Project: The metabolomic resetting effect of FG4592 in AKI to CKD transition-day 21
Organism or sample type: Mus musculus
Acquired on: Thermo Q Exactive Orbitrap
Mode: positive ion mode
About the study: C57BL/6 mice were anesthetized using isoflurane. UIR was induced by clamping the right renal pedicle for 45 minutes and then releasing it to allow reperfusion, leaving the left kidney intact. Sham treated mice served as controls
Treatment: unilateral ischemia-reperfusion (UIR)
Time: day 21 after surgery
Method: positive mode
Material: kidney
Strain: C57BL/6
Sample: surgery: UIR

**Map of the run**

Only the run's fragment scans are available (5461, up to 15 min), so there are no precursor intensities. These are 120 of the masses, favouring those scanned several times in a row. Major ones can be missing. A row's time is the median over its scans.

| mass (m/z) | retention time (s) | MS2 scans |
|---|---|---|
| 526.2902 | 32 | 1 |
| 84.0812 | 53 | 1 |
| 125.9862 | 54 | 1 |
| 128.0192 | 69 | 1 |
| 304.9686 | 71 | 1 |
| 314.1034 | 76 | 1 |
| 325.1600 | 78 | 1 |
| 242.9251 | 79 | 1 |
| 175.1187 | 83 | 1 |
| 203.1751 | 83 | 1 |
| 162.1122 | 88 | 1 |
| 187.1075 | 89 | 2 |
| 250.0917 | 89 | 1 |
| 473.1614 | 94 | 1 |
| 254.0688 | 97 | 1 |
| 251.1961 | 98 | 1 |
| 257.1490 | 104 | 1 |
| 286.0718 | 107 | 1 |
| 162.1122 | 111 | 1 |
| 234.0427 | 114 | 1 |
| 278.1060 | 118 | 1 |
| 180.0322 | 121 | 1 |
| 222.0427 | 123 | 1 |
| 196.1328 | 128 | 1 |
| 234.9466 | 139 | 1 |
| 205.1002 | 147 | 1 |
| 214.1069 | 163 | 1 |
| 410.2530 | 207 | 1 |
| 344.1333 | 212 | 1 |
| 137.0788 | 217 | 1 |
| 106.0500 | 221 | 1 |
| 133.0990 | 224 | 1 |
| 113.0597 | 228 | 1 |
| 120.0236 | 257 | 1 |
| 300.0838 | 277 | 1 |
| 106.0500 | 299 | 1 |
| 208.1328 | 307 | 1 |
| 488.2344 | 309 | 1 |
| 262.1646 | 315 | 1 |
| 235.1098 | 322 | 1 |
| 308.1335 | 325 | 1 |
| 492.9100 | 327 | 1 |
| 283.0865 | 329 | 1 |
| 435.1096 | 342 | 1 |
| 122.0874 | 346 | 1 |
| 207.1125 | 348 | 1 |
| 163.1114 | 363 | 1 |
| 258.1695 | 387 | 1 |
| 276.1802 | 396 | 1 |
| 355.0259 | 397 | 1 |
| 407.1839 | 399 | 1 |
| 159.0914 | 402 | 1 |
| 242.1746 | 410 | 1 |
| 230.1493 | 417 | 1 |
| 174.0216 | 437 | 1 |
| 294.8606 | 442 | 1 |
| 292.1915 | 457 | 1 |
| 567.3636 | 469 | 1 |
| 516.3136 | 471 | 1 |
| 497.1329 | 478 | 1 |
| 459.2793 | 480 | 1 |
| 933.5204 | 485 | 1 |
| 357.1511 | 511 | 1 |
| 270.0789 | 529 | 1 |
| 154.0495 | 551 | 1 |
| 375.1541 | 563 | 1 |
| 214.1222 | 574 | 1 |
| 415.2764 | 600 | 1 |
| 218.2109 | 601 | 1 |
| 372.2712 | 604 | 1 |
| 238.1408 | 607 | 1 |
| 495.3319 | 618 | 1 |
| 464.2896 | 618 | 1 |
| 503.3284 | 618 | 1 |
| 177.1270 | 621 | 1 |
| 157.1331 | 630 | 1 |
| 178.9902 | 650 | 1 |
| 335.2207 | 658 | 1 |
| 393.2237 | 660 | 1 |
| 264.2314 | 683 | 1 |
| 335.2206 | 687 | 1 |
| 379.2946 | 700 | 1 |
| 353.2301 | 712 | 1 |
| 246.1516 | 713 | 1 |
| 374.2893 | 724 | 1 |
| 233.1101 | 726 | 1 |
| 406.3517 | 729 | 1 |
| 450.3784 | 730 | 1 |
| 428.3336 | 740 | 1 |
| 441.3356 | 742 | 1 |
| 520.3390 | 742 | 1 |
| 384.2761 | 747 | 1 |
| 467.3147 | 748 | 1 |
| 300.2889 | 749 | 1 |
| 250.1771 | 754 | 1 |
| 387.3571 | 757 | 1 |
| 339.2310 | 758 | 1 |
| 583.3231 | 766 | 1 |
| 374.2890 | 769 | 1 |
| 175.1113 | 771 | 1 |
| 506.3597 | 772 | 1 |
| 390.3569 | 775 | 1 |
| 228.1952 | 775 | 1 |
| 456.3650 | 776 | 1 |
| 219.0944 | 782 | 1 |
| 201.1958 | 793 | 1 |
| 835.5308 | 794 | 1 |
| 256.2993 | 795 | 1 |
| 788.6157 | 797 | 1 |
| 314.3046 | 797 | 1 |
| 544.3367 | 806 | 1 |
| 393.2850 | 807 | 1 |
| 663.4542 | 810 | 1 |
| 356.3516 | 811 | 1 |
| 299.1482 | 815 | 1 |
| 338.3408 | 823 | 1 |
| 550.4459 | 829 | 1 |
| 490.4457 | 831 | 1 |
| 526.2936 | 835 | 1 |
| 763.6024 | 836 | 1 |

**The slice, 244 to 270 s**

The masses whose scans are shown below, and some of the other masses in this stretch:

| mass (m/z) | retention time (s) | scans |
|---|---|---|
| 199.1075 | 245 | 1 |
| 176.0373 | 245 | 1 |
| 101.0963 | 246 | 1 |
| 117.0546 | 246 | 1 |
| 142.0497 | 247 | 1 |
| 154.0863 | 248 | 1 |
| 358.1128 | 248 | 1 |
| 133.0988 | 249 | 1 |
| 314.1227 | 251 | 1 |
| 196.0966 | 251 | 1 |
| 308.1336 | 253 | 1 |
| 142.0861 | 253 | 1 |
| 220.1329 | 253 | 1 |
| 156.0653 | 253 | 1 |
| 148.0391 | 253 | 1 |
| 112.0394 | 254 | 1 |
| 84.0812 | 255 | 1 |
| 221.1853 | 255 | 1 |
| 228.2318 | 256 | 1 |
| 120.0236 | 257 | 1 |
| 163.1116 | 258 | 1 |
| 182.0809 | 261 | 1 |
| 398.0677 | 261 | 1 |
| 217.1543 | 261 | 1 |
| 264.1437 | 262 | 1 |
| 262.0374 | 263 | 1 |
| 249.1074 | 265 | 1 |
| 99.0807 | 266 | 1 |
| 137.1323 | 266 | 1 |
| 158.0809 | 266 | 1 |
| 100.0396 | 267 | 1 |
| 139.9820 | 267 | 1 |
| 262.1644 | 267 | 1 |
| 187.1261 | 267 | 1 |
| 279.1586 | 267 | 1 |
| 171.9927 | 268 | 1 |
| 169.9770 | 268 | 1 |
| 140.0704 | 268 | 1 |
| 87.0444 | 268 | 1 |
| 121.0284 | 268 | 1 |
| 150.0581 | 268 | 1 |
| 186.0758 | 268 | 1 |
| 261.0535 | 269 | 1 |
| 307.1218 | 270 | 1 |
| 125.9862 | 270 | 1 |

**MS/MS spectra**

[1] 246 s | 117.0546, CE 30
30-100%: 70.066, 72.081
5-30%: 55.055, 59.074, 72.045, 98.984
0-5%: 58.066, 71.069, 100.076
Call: Low-mass fragments fit 72.045 C3H6NO+. The spectrum may be mixed.

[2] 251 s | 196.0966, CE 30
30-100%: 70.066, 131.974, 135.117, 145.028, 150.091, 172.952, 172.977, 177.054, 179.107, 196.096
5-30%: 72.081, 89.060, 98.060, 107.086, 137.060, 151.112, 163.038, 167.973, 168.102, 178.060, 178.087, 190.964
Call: Best ion formula, uncertain: C10H14NO3+.

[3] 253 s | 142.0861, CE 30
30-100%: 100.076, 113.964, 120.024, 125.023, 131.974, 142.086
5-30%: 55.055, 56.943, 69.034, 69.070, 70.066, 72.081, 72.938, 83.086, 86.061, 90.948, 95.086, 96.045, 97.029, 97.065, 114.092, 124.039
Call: Composition C7H12NO2+; not identified further. Much of the strong signal is not assigned to this ion. The spectrum may be mixed.

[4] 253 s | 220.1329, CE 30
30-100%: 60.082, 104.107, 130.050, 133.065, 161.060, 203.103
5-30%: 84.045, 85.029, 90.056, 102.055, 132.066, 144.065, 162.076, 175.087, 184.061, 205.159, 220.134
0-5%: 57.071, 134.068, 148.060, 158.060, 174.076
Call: Composition C13H18NO2+; not identified further. Estimated probability 0.93.
Fragment ions: 60.082 = C3H10N+ | 84.045 = C4H6NO+ | 85.029 = C4H5O2+ | 90.056 = C3H8NO2+ | 102.055 = C4H8NO2+ | 104.107 = C5H14NO+ | 133.065 = C9H9O+ (loss of C4H9NO) | 161.060 = C10H9O2+ (loss of C3H9N) | 220.134 = C13H18NO2+ precursor

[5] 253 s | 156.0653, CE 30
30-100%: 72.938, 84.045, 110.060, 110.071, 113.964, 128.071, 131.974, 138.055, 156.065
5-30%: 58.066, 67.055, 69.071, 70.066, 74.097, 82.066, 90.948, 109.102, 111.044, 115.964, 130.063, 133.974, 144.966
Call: Composition C7H10NO3+; not identified further. Another ion of the same compound would help confirm this. The spectrum may be mixed.

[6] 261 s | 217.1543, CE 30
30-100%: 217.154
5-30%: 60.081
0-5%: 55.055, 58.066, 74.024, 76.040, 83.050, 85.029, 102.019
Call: Composition C10H21N2O3+; not identified further. Estimated probability 1.00. Likely class: Carboxylic acids and derivatives.
Fragment ions: 55.055 = C4H7+ | 58.066 = C3H8N+ | 60.081 = C3H10N+ | 74.024 = C2H4NO2+ | 76.040 = C2H6NO2+ | 83.050 = C5H7O+ | 217.154 = C10H21N2O3+ precursor

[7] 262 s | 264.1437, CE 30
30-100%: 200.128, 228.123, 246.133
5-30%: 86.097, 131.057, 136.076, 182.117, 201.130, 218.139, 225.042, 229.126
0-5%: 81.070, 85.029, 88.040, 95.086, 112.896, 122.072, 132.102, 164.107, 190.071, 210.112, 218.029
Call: C11H22NO6+; most likely C11H21NO6 as [M+H]+. No structure assigned. Estimated probability 0.97. Likely class: Carboxylic acids and derivatives.
Candidates for C11H21NO6 [M+H]+, with the chance of each: 0.19 CC(C)CC(NCC(=O)C(O)C(O)CO)C(=O)O | 0.06 CC(C)CC(NCC1(O)OCC(O)C1O)C(=O)O (in silico) | 0.75 none of these
Fragment ions: 85.029 = C4H5O2+ | 86.097 = C5H12N+ | 88.040 = C3H6NO2+ | 132.102 = C6H14NO2+ | 136.076 = C8H10NO+ | 182.117 = C10H16NO2+ | 200.128 = C10H18NO3+ (loss of CH2O2 + H2O) | 210.112 = C11H16NO3+ (loss of 3 H2O) | 218.139 = C10H20NO4+ (loss of CH2O2) | 228.123 = C11H18NO4+ (loss of 2 H2O) | 246.133 = C11H20NO5+ (loss of H2O)

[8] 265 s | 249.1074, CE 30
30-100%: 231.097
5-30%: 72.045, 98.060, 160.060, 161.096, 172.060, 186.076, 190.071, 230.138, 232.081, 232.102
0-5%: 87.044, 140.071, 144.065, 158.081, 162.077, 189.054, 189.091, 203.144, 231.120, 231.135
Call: C9H17N2O6+; most likely C9H16N2O6 as [M+H]+. No structure assigned. Estimated probability 0.85.
Fragment ions: 72.045 = C3H6NO+ | 98.060 = C5H8NO+ | 160.060 = C6H10NO4+ (loss of C3H7NO2) | 162.077 = C6H12NO4+ (loss of C3H5NO2) | 172.060 = C7H10NO4+ (loss of C2H7NO2) | 186.076 = C8H12NO4+ (loss of CH5NO2) | 190.071 = C7H12NO5+ (loss of C2H5NO) | 231.097 = C9H15N2O5+ (loss of H2O) | 232.081 = C9H14NO6+ (loss of NH3)

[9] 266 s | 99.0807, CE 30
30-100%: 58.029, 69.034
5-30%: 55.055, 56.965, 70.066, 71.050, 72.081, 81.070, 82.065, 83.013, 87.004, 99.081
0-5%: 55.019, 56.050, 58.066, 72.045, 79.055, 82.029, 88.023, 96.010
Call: Low-mass fragments fit 81.070 C6H9+, 71.050 C4H7O+, 70.066 C4H8N+, 69.034 C4H5O+. The spectrum may be mixed.

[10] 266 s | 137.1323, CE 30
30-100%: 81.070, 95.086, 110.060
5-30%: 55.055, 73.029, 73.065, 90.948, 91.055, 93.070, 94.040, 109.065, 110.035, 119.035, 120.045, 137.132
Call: Composition C10H17+; not identified further. The spectrum may be mixed.

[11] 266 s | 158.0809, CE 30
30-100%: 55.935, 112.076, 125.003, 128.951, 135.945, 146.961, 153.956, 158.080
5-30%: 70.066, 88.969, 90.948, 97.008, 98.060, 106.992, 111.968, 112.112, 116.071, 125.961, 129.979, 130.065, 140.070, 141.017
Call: Composition C7H12NO3+; not identified further. A better scan would help confirm this. Much of the strong signal is not assigned to this ion. The spectrum may be mixed.

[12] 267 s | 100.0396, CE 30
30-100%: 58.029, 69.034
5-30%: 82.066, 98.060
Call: Best ion formula, uncertain: C4H6NO2+. The spectrum may be mixed.

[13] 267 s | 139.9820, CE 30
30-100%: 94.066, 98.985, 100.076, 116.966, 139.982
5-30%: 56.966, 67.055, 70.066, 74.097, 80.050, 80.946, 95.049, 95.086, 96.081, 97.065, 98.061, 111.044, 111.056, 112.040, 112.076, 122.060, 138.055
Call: No confident match or formula. The spectrum may be mixed.

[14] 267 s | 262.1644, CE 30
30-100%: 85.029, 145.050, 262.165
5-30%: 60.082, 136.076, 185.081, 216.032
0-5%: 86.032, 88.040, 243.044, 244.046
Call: Level 3: CAR 5:0;O | C12H23NO5 | [M+H]+. Only the carbons, unsaturation and extra oxygens of the chain are known.
Fragment ions: 60.082 = C3H10N+ | 85.029 = C4H5O2+ | 88.040 = C3H6NO2+ | 136.076 = C8H10NO+ | 145.050 = C6H9O4+ | 185.081 = C9H13O4+ | 262.165 = C12H24NO5+ precursor

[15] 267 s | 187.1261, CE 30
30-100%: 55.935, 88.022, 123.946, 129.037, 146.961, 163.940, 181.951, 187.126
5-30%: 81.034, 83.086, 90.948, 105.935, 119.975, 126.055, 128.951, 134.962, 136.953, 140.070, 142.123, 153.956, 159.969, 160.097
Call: Best ion formula, uncertain: C9H19N2S+. The call may need more than this one scan. Much of the strong signal is not assigned to this ion. The spectrum may be mixed.

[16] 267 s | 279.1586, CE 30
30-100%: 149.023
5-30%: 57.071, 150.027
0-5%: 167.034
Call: Tentatively Dibutyl phthalate, CCCCOC(=O)c1ccccc1C(=O)OCCCC or a related isomer (C16H22O4, [M+H]+). Estimated probability 0.55. Likely class: Benzene and substituted derivatives.
Fragment ions: 57.071 = C4H9+ | 149.023 = C8H5O3+

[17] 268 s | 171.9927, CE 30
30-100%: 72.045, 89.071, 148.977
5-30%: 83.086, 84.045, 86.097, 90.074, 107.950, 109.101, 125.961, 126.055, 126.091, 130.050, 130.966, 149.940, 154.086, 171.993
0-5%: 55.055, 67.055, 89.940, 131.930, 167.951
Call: Unassigned. The spectrum may be mixed.

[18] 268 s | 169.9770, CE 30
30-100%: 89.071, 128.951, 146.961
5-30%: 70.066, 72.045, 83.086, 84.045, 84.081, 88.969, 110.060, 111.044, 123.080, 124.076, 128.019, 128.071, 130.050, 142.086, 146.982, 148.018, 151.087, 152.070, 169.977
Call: Probably not a sample metabolite as such: iron adduct ion, FeC4H6N2O2+. Estimated probability 0.97.

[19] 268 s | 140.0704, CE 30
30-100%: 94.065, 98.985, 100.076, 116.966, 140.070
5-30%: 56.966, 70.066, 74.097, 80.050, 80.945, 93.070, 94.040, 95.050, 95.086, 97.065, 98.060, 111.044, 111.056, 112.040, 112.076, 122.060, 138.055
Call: Composition C7H10NO2+; not identified further. Estimated probability 0.99. The spectrum may be mixed.
Fragment ions: 70.066 = C4H8N+ (loss of C3H2O2) | 80.050 = C5H6N+ (loss of C2H4O2) | 94.065 = C6H8N+ (loss of CH2O2) | 95.050 = C6H7O+ (loss of CH3NO) | 97.065 = C6H9O+ (loss of HNCO) | 98.060 = C5H8NO+ (loss of C2H2O) | 111.044 = C6H7O2+ (loss of CH3N) | 112.040 = C5H6NO2+ (loss of C2H4) | 112.076 = C6H10NO+ (loss of CO) | 122.060 = C7H8NO+ (loss of H2O) | 140.070 = C7H10NO2+ precursor

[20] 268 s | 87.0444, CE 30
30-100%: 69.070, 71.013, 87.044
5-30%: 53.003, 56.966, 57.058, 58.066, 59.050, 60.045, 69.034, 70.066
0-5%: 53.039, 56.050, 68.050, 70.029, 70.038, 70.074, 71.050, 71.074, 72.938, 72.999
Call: Precursor loses H2O to 69.034, CO to 59.050. Low-mass fragments fit 71.013 C3H3O2+.

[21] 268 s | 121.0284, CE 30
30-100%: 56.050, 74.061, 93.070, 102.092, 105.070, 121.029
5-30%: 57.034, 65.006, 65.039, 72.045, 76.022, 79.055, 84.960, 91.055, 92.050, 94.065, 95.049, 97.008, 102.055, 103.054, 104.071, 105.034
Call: Best ion formula, uncertain: C7H5O2+. The call may need more than this one scan. The spectrum may be mixed.

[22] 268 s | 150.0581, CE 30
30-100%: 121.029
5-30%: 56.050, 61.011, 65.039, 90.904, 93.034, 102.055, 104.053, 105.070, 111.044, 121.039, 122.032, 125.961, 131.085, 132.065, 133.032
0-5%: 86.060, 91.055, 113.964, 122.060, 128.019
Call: Low-mass fragments fit 102.055 C4H8NO2+. The spectrum may be mixed.

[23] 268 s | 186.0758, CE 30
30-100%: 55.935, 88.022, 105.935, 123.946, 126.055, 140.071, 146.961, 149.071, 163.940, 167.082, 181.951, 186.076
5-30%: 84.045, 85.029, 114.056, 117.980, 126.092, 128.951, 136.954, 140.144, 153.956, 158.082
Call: Best ion formula, uncertain: C8H12NO4+. The spectrum may be mixed.

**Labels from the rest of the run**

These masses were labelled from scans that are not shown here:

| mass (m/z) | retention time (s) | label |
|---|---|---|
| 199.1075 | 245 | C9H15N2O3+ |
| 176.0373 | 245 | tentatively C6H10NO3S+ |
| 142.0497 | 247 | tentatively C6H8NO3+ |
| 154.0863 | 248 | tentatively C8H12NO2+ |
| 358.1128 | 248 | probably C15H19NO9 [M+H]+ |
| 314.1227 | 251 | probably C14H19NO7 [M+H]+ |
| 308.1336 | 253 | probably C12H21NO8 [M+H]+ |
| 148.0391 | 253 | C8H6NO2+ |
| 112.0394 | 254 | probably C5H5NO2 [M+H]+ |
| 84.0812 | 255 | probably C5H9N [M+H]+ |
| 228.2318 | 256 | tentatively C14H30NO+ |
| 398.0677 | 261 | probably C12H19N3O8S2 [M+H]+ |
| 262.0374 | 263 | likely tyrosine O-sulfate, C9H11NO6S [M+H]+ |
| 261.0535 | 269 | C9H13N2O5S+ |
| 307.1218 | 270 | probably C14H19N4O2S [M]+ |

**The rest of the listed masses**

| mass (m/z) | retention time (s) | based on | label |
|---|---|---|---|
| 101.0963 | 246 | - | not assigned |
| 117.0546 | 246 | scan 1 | not assigned |
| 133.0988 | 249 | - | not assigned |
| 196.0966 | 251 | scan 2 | tentatively C10H14NO3+ |
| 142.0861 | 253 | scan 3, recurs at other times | probably C7H12NO2+ (the spectrum may be mixed) (perhaps background, or a peak's tail) |
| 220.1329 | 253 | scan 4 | C13H18NO2+ |
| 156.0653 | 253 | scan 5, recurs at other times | probably C7H10NO3+ (the spectrum may be mixed) (perhaps background, or a peak's tail) |
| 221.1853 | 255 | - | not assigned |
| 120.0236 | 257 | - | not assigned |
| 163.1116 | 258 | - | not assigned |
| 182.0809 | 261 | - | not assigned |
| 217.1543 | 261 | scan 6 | C10H21N2O3+ |
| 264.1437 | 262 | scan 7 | probably C11H21NO6 [M+H]+ |
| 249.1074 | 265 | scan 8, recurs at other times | probably C9H16N2O6 [M+H]+ (perhaps background, or a peak's tail) |
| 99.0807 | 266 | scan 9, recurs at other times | not assigned (perhaps background, or a peak's tail) |
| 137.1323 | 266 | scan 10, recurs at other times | probably C10H17+ (the spectrum may be mixed) (perhaps background, or a peak's tail) |
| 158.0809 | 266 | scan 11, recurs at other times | probably C7H12NO3+ (the spectrum may be mixed) (perhaps background, or a peak's tail) |
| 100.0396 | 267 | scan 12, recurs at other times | tentatively C4H6NO2+ (the spectrum may be mixed) (perhaps background, or a peak's tail) |
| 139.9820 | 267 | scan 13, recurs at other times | not assigned (perhaps background, or a peak's tail) |
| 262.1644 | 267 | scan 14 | CAR 5:0;O, C12H23NO5 [M+H]+ |
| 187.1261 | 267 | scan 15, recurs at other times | tentatively C9H19N2S+ (the spectrum may be mixed) (perhaps background, or a peak's tail) |
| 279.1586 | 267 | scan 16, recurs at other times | tentatively Dibutyl phthalate or an isomer, C16H22O4 [M+H]+, usually a lab contaminant (perhaps background, or a peak's tail) |
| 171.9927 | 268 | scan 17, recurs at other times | not assigned (perhaps background, or a peak's tail) |
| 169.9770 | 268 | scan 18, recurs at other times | probably an iron adduct ion (perhaps background, or a peak's tail) |
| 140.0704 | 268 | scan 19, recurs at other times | C7H10NO2+ (the spectrum may be mixed) (perhaps background, or a peak's tail) |
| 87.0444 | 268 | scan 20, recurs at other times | not assigned (perhaps background, or a peak's tail) |
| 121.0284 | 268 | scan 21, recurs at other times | tentatively C7H5O2+ (the spectrum may be mixed) (perhaps background, or a peak's tail) |
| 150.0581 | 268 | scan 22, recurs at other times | not assigned (perhaps background, or a peak's tail) |
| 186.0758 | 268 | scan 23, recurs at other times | tentatively C8H12NO4+ (the spectrum may be mixed) (perhaps background, or a peak's tail) |
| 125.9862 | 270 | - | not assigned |